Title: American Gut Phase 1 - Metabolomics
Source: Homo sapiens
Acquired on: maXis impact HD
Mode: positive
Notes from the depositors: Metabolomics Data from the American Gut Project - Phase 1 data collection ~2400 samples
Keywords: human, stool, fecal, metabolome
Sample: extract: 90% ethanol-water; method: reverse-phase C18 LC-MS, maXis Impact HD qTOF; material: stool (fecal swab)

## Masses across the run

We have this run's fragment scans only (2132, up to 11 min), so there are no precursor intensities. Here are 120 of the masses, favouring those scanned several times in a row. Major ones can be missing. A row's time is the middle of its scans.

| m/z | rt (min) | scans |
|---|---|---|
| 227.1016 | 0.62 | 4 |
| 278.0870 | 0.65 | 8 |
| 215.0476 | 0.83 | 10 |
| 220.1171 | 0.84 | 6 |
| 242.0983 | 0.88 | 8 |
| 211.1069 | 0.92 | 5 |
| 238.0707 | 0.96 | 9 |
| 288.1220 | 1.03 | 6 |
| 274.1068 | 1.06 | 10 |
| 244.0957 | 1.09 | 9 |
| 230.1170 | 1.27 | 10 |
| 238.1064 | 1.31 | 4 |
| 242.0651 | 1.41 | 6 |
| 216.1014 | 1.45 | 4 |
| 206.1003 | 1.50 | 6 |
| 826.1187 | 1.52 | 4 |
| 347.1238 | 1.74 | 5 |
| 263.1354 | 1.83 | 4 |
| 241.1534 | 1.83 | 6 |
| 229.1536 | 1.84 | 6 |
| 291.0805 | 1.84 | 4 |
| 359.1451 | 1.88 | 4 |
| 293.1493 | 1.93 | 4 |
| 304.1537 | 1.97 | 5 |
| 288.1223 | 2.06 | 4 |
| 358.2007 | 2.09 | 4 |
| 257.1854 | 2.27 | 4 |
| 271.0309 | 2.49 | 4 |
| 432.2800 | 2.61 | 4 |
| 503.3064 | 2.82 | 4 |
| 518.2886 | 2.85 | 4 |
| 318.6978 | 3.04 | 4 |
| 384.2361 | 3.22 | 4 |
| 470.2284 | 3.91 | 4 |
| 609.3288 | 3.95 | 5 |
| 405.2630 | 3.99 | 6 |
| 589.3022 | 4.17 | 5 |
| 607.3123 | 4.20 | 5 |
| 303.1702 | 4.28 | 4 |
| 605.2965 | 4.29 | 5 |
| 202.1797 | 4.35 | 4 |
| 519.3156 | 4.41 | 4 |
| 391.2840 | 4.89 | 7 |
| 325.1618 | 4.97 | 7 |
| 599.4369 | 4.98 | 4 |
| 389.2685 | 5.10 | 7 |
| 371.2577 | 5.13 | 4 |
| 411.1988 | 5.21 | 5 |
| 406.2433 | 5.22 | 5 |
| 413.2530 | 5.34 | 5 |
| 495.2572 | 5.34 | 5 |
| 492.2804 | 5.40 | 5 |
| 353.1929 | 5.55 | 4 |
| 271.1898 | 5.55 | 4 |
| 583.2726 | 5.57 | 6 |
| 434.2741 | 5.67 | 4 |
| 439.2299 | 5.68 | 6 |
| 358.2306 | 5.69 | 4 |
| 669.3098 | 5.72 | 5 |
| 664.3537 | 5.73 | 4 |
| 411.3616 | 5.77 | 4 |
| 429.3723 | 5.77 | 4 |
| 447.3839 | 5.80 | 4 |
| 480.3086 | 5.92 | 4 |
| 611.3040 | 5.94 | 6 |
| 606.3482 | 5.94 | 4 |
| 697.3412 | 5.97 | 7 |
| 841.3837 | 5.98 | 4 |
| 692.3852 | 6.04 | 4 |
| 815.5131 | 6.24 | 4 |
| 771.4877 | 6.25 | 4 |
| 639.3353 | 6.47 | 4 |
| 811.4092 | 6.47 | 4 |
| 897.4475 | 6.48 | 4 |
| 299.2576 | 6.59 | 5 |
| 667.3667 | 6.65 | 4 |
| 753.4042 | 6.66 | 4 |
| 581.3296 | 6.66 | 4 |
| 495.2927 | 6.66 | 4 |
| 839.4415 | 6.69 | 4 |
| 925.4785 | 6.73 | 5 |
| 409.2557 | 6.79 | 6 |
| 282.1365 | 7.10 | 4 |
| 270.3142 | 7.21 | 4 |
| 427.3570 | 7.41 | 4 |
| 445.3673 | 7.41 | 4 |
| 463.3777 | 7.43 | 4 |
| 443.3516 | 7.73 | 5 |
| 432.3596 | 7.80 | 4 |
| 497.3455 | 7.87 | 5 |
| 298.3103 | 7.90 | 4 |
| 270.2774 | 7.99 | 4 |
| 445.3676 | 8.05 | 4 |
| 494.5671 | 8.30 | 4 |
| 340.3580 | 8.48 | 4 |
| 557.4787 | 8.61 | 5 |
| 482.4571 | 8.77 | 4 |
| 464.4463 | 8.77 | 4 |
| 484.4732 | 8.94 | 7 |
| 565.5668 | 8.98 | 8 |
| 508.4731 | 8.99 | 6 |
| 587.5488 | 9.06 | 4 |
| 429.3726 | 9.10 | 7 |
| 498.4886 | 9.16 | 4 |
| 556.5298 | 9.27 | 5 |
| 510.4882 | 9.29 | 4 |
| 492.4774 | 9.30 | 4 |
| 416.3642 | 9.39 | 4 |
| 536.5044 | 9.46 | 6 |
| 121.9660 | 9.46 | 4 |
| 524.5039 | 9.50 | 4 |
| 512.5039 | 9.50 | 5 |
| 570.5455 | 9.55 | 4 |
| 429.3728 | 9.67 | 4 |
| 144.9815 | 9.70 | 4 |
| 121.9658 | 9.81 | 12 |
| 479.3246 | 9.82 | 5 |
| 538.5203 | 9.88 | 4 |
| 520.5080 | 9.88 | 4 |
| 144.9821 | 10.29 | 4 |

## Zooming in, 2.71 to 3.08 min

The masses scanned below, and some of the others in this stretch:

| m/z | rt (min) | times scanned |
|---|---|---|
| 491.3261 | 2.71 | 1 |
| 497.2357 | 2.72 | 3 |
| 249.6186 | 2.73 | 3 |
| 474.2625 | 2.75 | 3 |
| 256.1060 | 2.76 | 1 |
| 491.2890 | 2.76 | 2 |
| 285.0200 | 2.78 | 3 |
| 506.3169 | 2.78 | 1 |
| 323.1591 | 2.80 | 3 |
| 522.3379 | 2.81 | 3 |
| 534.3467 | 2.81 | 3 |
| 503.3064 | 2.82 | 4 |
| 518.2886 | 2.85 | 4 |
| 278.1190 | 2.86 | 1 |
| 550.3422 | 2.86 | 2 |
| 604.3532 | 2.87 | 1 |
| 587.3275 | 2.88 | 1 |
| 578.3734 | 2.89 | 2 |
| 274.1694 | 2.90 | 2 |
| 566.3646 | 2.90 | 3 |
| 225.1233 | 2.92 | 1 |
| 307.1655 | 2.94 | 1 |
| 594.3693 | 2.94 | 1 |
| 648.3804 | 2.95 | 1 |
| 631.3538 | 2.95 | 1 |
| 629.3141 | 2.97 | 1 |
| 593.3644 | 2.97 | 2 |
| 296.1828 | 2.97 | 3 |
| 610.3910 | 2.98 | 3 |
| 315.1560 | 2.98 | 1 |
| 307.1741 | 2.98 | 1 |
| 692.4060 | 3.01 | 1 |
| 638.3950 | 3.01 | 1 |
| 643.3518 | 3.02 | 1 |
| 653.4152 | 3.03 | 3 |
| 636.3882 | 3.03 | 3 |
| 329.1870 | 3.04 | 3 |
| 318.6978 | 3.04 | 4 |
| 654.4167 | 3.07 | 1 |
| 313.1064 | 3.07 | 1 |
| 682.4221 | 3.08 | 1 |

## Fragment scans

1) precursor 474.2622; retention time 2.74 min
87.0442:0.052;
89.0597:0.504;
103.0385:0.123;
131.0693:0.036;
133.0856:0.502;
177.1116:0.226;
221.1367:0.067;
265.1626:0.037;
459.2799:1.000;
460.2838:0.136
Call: Fragments with one fitting formula: 133.0856 C6H13O3+, 103.0385 C4H7O3+, 89.0597 C4H9O2+, 87.0442 C4H7O2+.

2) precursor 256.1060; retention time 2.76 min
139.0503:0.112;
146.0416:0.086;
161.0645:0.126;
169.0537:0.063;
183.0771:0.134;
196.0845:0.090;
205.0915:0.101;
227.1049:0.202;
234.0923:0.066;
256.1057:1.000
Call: Losses from the precursor: C2H4O2 to 196.0845. Fragments with one fitting formula: 139.0503 C6H7N2O2+.

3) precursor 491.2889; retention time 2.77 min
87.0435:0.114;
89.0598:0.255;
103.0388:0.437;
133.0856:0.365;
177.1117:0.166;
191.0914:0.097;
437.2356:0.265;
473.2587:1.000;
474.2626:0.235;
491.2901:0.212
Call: Fragments with one fitting formula: 133.0856 C6H13O3+, 103.0388 C4H7O3+, 89.0598 C4H9O2+, 87.0435 C4H7O2+.

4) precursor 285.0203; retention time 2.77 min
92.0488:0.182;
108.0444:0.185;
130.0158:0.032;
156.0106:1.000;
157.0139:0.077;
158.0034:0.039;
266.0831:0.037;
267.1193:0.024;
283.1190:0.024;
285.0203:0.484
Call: Tentatively Sulfachloropyridazine, Nc1ccc(S(=O)(=O)Nc2ccc(Cl)nn2)cc1 (C10H9ClN4O2S, [M+H]+). This scan alone may not settle the call. Estimated probability 0.54.
Ranked candidates for C10H9ClN4O2S [M+H]+:
  54% Sulfachloropyridazine, Nc1ccc(S(=O)(=O)Nc2ccc(Cl)nn2)cc1
  32% Sulfaclozine, Nc1ccc(S(=O)(=O)Nc2cncc(Cl)n2)cc1
  14% none of these
Annotated peaks:
  92.0488 C6H6N+ (C4H4ClN3O2S lost)
  108.0444 C6H6NO+ (C4H4ClN3OS lost)
  156.0106 C6H6NO2S+ (C4H4ClN3 lost)
  285.0203 C10H10ClN4O2S+ precursor

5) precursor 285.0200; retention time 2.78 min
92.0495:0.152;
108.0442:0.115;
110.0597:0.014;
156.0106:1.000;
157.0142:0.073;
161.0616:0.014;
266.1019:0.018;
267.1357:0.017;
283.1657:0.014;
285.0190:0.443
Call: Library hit: Sulfachloropyridazine; C10H9ClN4O2S; [M+H]+; Nc1ccc(S(=O)(=O)Nc2ccc(Cl)nn2)cc1. Ambiguous: Sulfaclozine (Nc1ccc(S(=O)(=O)Nc2cncc(Cl)n2)cc1) fits too.
Annotated peaks:
  92.0495 C6H6N+ (C4H4ClN3O2S lost)
  108.0442 C6H6NO+ (C4H4ClN3OS lost)
  110.0597 C6H8NO+ (C4H2ClN3OS lost)
  156.0106 C6H6NO2S+ (C4H4ClN3 lost)
  285.0190 C10H10ClN4O2S+ precursor

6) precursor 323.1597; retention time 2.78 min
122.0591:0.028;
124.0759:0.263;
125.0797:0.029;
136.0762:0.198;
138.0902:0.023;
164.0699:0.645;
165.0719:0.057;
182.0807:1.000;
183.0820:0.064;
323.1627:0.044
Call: Tentative composition C16H23N2O5+. Estimated probability 0.51.
Annotated peaks:
  124.0759 C7H10NO+ (C9H13NO4 lost)
  136.0762 C8H10NO+ (C8H13NO4 lost)
  164.0699 C9H10NO2+ (C7H13NO3 lost)
  182.0807 C9H12NO3+ (C7H11NO2 lost)
  323.1627 C16H23N2O5+ precursor

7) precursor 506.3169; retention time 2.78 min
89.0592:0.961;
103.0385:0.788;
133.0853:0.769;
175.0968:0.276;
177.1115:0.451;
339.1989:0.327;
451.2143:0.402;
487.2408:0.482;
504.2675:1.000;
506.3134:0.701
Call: Ion formula C21H48NO12+; adduct and structure open.

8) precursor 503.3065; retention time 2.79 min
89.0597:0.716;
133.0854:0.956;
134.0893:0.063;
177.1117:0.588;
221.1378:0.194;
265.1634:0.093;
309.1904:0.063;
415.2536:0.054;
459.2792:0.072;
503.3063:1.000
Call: Level 2: undecaethylene glycol | C22H46O12 | [M+H]+ | C(COCCO)OCCOCCOCCOCCOCCOCCOCCOCCOCCO Isomers are not excluded.
Annotated peaks:
  89.0597 C4H9O2+ (*CCOCCO)
  133.0854 C6H13O3+ (*CCOCCOCCO)
  177.1117 C8H17O4+ (*CCOCCOCCOCCO)
  221.1378 C10H21O5+ (*CCOCCOCCOCCOCCO)
  265.1634 C12H25O6+ (*CCOCCOCCOCCOCCOCCO)
  503.3063 C22H47O12+ precursor

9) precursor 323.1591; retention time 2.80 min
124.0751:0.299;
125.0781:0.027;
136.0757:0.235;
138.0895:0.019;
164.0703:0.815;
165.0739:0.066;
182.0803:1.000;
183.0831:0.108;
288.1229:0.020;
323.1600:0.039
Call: Tentative composition C16H23N2O5+. Estimated probability 0.51.
Annotated peaks:
  124.0751 C7H10NO+ (C9H13NO4 lost)
  136.0757 C8H10NO+ (C8H13NO4 lost)
  164.0703 C9H10NO2+ (C7H13NO3 lost)
  182.0803 C9H12NO3+ (C7H11NO2 lost)
  323.1600 C16H23N2O5+ precursor

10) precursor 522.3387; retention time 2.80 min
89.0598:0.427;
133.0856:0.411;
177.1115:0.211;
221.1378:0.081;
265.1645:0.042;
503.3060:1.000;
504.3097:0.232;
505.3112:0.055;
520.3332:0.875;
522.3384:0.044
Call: Fragments with one fitting formula: 133.0856 C6H13O3+, 89.0598 C4H9O2+.

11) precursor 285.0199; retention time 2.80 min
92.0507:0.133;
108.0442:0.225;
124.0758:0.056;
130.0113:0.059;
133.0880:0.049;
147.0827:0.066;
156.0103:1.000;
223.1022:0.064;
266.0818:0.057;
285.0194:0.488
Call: Tentatively Sulfachloropyridazine, Nc1ccc(S(=O)(=O)Nc2ccc(Cl)nn2)cc1 (C10H9ClN4O2S, [M+H]+). Estimated probability 0.58. Class: Benzene and substituted derivatives.
Ranked candidates for C10H9ClN4O2S [M+H]+:
  58% Sulfachloropyridazine, Nc1ccc(S(=O)(=O)Nc2ccc(Cl)nn2)cc1
  36% Sulfaclozine, Nc1ccc(S(=O)(=O)Nc2cncc(Cl)n2)cc1
  3% sulfachlorpyrazine, Nc1ccc(S(=O)(=O)Nc2cnc(Cl)cn2)cc1
  3% none of these
Annotated peaks:
  108.0442 C6H6NO+ (C4H4ClN3OS lost)
  124.0758 C7H10NO+ (C3ClN3OS lost)
  156.0103 C6H6NO2S+ (C4H4ClN3 lost)
  285.0194 C10H10ClN4O2S+ precursor

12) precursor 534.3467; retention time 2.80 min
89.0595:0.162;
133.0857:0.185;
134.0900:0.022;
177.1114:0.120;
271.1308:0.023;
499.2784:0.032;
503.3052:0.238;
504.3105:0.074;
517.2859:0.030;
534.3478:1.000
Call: Tentative composition C23H52NO12+. Estimated probability 0.58.
Ranked candidates for C23H48O12 [M+NH4]+:
  35% COCCOCCOCCOCCOCCOCCOCCOCCOCCOCCOCCO
  65% none of these
Annotated peaks:
  89.0595 C4H9O2+
  133.0857 C6H13O3+
  177.1114 C8H17O4+
  503.3052 C22H47O12+ (CH5N lost)
  534.3478 C23H52NO12+ precursor

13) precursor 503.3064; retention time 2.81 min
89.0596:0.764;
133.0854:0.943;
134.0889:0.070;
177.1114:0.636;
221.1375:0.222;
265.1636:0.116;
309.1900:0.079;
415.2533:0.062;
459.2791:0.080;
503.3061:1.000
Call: Level 2: undecaethylene glycol | C22H46O12 | [M+H]+ | C(O)COCCOCCOCCOCCOCCOCCOCCOCCOCCOCCO A positional isomer or stereoisomer could give the same spectrum.
Annotated peaks:
  89.0596 C4H9O2+ (*CCOCCO)
  133.0854 C6H13O3+ (*CCOCCOCCO)
  177.1114 C8H17O4+ (*CCOCCOCCOCCO)
  221.1375 C10H21O5+ (*CCOCCOCCOCCOCCO)
  265.1636 C12H25O6+ (*CCOCCOCCOCCOCCOCCO)
  503.3061 C22H47O12+ precursor

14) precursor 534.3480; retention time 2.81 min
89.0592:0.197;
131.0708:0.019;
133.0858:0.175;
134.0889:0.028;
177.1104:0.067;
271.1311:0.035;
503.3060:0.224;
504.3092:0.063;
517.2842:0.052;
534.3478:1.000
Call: Tentative composition C23H52NO12+. Estimated probability 0.58.
Ranked candidates for C23H48O12 [M+NH4]+:
  35% COCCOCCOCCOCCOCCOCCOCCOCCOCCOCCOCCO
  65% none of these
Annotated peaks:
  89.0592 C4H9O2+
  131.0708 C6H11O3+
  133.0858 C6H13O3+
  503.3060 C22H47O12+ (CH5N lost)
  534.3478 C23H52NO12+ precursor

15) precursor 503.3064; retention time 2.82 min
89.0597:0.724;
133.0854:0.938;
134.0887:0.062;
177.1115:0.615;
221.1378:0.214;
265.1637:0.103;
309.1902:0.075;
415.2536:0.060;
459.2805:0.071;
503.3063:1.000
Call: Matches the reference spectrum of undecaethylene glycol. Formula C22H46O12, ion [M+H]+, structure O(CCOCCO)CCOCCOCCOCCOCCOCCOCCOCCOCCO.
Annotated peaks:
  89.0597 C4H9O2+ (*CCOCCO)
  133.0854 C6H13O3+ (*CCOCCOCCO)
  177.1115 C8H17O4+ (*CCOCCOCCOCCO)
  221.1378 C10H21O5+ (*CCOCCOCCOCCOCCO)
  265.1637 C12H25O6+ (*CCOCCOCCOCCOCCOCCO)
  459.2805 C20H43O11+ (C2H4O lost)
  503.3063 C22H47O12+ precursor

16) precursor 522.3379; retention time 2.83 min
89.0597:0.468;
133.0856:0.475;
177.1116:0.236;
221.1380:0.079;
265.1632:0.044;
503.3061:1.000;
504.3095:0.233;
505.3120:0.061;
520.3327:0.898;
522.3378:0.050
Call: Fragments with one fitting formula: 133.0856 C6H13O3+, 89.0597 C4H9O2+.

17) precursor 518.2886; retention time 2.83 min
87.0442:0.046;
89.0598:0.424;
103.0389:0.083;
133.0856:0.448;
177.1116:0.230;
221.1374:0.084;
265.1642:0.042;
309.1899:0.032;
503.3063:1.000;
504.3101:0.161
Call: Fragments with one fitting formula: 133.0856 C6H13O3+, 103.0389 C4H7O3+, 89.0598 C4H9O2+.

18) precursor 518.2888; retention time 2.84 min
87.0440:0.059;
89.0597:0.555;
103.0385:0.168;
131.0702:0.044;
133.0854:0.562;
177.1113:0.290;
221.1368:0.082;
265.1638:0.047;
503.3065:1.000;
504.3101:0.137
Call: Fragments with one fitting formula: 103.0385 C4H7O3+, 89.0597 C4H9O2+, 87.0440 C4H7O2+.

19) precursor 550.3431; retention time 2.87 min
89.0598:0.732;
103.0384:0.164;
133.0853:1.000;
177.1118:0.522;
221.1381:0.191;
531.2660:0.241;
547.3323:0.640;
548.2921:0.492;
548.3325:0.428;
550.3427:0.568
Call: C23H52NO13+; most likely C23H48O13 as [M+NH4]+. No structure assigned. Estimated probability 0.96.
Ranked candidates for C23H48O13 [M+NH4]+:
  6% OCCOCCOCCOCCOCCOCCOCCOCCOCCOCCOCCOCO (in silico)
  5% OCCOCCOCCOCCOCCOCCOCCOCCOCCOCCOCC(O)CO (in silico)
  89% none of these
Annotated peaks:
  89.0598 C4H9O2+
  103.0384 C4H7O3+
  133.0853 C6H13O3+
  177.1118 C8H17O4+
  221.1381 C10H21O5+
  550.3427 C23H52NO13+ precursor

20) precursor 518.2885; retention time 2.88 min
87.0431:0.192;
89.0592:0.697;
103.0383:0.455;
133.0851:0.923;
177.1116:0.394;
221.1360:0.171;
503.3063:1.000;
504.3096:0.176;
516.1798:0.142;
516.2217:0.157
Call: Fragments with one fitting formula: 103.0383 C4H7O3+, 89.0592 C4H9O2+.

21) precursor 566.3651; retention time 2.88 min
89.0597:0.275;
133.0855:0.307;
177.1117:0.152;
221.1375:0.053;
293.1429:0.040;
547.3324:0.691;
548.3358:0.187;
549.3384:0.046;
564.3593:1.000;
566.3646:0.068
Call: Fragments with one fitting formula: 133.0855 C6H13O3+, 89.0597 C4H9O2+.

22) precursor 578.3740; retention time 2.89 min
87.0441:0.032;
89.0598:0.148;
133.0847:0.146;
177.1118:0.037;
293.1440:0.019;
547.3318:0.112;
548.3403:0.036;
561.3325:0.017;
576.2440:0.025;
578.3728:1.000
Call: C25H56NO13+; most likely C25H52O13 as [M+NH4]+. No structure assigned. Estimated probability 0.75.
Ranked candidates for C25H52O13 [M+NH4]+:
  21% COCCOCCOCCOCCOCCOCCOCCOCCOCCOCCOCCOCCO
  5% OCCOCCOCCOCCOCCOCCCOCCOCCOCCOCCOCCOCCO (in silico)
  4% CC(O)COCCOCCOCCOCCOCCOCCOCCOCCOCCOCCOCCO
  70% none of these
Annotated peaks:
  87.0441 C4H7O2+
  89.0598 C4H9O2+
  133.0847 C6H13O3+
  177.1118 C8H17O4+
  547.3318 C24H51O13+ (CH5N lost)
  578.3728 C25H56NO13+ precursor

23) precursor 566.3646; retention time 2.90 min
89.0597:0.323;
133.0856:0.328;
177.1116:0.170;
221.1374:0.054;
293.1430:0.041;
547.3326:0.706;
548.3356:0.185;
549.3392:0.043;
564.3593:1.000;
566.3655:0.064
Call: Fragments with one fitting formula: 133.0856 C6H13O3+, 89.0597 C4H9O2+.

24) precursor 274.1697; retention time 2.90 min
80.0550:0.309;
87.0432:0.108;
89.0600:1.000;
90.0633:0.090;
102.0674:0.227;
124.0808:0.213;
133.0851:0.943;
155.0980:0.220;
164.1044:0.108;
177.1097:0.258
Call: Unknown.

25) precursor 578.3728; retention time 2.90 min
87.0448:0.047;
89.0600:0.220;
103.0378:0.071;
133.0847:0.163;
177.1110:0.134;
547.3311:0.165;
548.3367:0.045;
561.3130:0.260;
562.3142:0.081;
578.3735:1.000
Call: C25H56NO13+; most likely C25H52O13 as [M+NH4]+. No structure assigned.

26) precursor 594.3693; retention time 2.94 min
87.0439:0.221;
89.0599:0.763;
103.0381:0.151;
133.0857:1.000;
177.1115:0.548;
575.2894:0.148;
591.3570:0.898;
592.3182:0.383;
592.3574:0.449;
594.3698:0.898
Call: C25H56NO14+; most likely C25H52O14 as [M+NH4]+. No structure assigned. Estimated probability 0.93.
Annotated peaks:
  87.0439 C4H7O2+
  89.0599 C4H9O2+
  103.0381 C4H7O3+
  133.0857 C6H13O3+
  177.1115 C8H17O4+
  594.3698 C25H56NO14+ precursor

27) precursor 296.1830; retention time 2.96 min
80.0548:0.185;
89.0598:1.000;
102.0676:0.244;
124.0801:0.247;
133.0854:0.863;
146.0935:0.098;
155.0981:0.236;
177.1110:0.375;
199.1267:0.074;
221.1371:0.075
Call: Fragments with one fitting formula: 133.0854 C6H13O3+, 89.0598 C4H9O2+.

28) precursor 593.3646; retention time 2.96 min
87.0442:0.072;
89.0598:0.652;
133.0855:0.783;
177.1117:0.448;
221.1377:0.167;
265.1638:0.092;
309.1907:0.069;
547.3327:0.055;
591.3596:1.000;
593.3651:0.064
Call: Fragments with one fitting formula: 133.0855 C6H13O3+, 89.0598 C4H9O2+, 87.0442 C4H7O2+.

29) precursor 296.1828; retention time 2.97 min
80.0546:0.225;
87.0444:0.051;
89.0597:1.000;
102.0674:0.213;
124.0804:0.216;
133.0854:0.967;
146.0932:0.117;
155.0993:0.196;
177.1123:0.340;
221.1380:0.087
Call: Fragments with one fitting formula: 133.0854 C6H13O3+, 89.0597 C4H9O2+, 87.0444 C4H7O2+.

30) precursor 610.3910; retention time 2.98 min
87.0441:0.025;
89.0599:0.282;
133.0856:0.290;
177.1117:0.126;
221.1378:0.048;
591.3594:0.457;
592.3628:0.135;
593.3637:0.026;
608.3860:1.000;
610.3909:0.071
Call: Fragments with one fitting formula: 133.0856 C6H13O3+, 89.0599 C4H9O2+.

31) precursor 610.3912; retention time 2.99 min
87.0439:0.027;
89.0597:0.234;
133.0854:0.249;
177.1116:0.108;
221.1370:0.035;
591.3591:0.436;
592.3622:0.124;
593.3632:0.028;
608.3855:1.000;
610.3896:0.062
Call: Fragments with one fitting formula: 133.0854 C6H13O3+, 89.0597 C4H9O2+.

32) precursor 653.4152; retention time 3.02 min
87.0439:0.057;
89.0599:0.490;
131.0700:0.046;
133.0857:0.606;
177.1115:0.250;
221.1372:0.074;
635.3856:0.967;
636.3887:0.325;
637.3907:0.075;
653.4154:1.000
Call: Fragments with one fitting formula: 133.0857 C6H13O3+, 89.0599 C4H9O2+, 87.0439 C4H7O2+.

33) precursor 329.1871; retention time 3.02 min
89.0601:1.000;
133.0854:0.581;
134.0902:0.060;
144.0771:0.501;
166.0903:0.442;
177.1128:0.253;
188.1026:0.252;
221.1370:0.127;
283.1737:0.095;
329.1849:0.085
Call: Fragments with one fitting formula: 133.0854 C6H13O3+, 89.0601 C4H9O2+.

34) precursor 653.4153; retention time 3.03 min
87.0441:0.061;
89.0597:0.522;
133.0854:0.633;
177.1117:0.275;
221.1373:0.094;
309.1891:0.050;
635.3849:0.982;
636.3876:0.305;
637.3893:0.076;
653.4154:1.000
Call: Fragments with one fitting formula: 133.0854 C6H13O3+, 89.0597 C4H9O2+, 87.0441 C4H7O2+.

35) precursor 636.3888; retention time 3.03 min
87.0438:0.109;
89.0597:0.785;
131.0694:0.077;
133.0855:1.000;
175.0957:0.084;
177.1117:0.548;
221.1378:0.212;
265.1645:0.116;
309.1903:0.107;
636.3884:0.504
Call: Fragments with one fitting formula: 133.0855 C6H13O3+, 89.0597 C4H9O2+, 87.0438 C4H7O2+.

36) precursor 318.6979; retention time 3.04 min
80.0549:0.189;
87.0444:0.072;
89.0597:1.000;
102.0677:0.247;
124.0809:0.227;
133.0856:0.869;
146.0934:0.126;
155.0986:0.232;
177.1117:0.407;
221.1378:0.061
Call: Fragments with one fitting formula: 89.0597 C4H9O2+, 87.0444 C4H7O2+.

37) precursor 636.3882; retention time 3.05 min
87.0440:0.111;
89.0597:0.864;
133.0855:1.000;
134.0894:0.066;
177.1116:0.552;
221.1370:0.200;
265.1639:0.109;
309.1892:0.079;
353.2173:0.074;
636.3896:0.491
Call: Fragments with one fitting formula: 133.0855 C6H13O3+, 89.0597 C4H9O2+, 87.0440 C4H7O2+.

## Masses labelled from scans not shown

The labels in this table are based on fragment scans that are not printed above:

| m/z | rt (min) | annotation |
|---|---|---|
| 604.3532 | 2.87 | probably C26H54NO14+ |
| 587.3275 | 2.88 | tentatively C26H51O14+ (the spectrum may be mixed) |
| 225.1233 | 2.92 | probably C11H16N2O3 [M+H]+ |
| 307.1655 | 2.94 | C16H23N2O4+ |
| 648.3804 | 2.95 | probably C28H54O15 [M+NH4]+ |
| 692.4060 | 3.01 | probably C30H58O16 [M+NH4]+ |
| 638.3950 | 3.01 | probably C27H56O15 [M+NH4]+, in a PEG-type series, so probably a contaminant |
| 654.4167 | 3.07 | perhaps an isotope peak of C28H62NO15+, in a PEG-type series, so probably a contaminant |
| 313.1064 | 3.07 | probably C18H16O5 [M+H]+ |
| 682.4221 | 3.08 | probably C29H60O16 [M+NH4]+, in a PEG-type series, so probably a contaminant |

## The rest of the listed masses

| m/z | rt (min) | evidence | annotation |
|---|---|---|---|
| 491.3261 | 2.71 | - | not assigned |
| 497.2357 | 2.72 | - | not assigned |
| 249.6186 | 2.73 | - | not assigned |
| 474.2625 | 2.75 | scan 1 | not assigned |
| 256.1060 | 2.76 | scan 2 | not assigned |
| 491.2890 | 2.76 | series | likely an ethoxylated polymer, in a series with steps of C2H4O |
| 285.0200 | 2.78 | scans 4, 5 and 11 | putatively Sulfachloropyridazine or an isomer, C10H9ClN4O2S [M+H]+, often an added standard |
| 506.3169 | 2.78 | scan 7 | probably C21H48NO12+, in a PEG-type series, so probably a contaminant |
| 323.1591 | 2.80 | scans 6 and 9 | tentatively C16H23N2O5+ |
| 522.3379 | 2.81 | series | likely an ethoxylated polymer, in a series with steps of C2H4O |
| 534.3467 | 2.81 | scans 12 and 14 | tentatively C23H52NO12+ |
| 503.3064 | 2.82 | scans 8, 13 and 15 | putatively undecaethylene glycol, C22H46O12 [M+H]+, usually a lab contaminant |
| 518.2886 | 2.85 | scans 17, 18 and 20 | not assigned |
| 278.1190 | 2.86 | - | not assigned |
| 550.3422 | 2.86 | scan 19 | probably C23H48O13 [M+NH4]+, in a PEG-type series, so probably a contaminant |
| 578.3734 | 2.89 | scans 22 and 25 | probably C25H52O13 [M+NH4]+ |
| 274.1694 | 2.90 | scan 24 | not assigned |
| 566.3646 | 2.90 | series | likely an ethoxylated polymer, in a series with steps of C2H4O |
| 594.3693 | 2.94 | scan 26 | probably C25H52O14 [M+NH4]+, in a PEG-type series, so probably a contaminant |
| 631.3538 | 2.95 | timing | probably [M+H]+ of the molecule that gives 648.3804 (C28H54O15) |
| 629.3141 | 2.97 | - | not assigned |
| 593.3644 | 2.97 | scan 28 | not assigned |
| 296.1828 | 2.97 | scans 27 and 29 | not assigned |
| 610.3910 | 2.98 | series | likely an ethoxylated polymer, in a series with steps of C2H4O |
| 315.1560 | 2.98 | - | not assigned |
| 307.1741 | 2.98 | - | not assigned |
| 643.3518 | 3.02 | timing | probably [M+Na]+ of the molecule that gives 638.3950 (C27H56O15), in a PEG-type series, so probably a contaminant |
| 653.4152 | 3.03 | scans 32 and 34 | not assigned |
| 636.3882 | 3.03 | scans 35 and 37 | not assigned |
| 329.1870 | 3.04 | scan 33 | not assigned |
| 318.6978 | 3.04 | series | likely an ethoxylated polymer, in a series with steps of C2H4O |

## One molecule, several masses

- At 2.95 min, 2 masses probably come from one molecule, C28H54O15: 648.3804 [M+NH4]+ and 631.3538 [M+H]+.
- At 3.01 min, 2 masses probably come from one molecule, C27H56O15, in a PEG-type series, so probably a contaminant: 638.3950 [M+NH4]+ and 643.3518 [M+Na]+.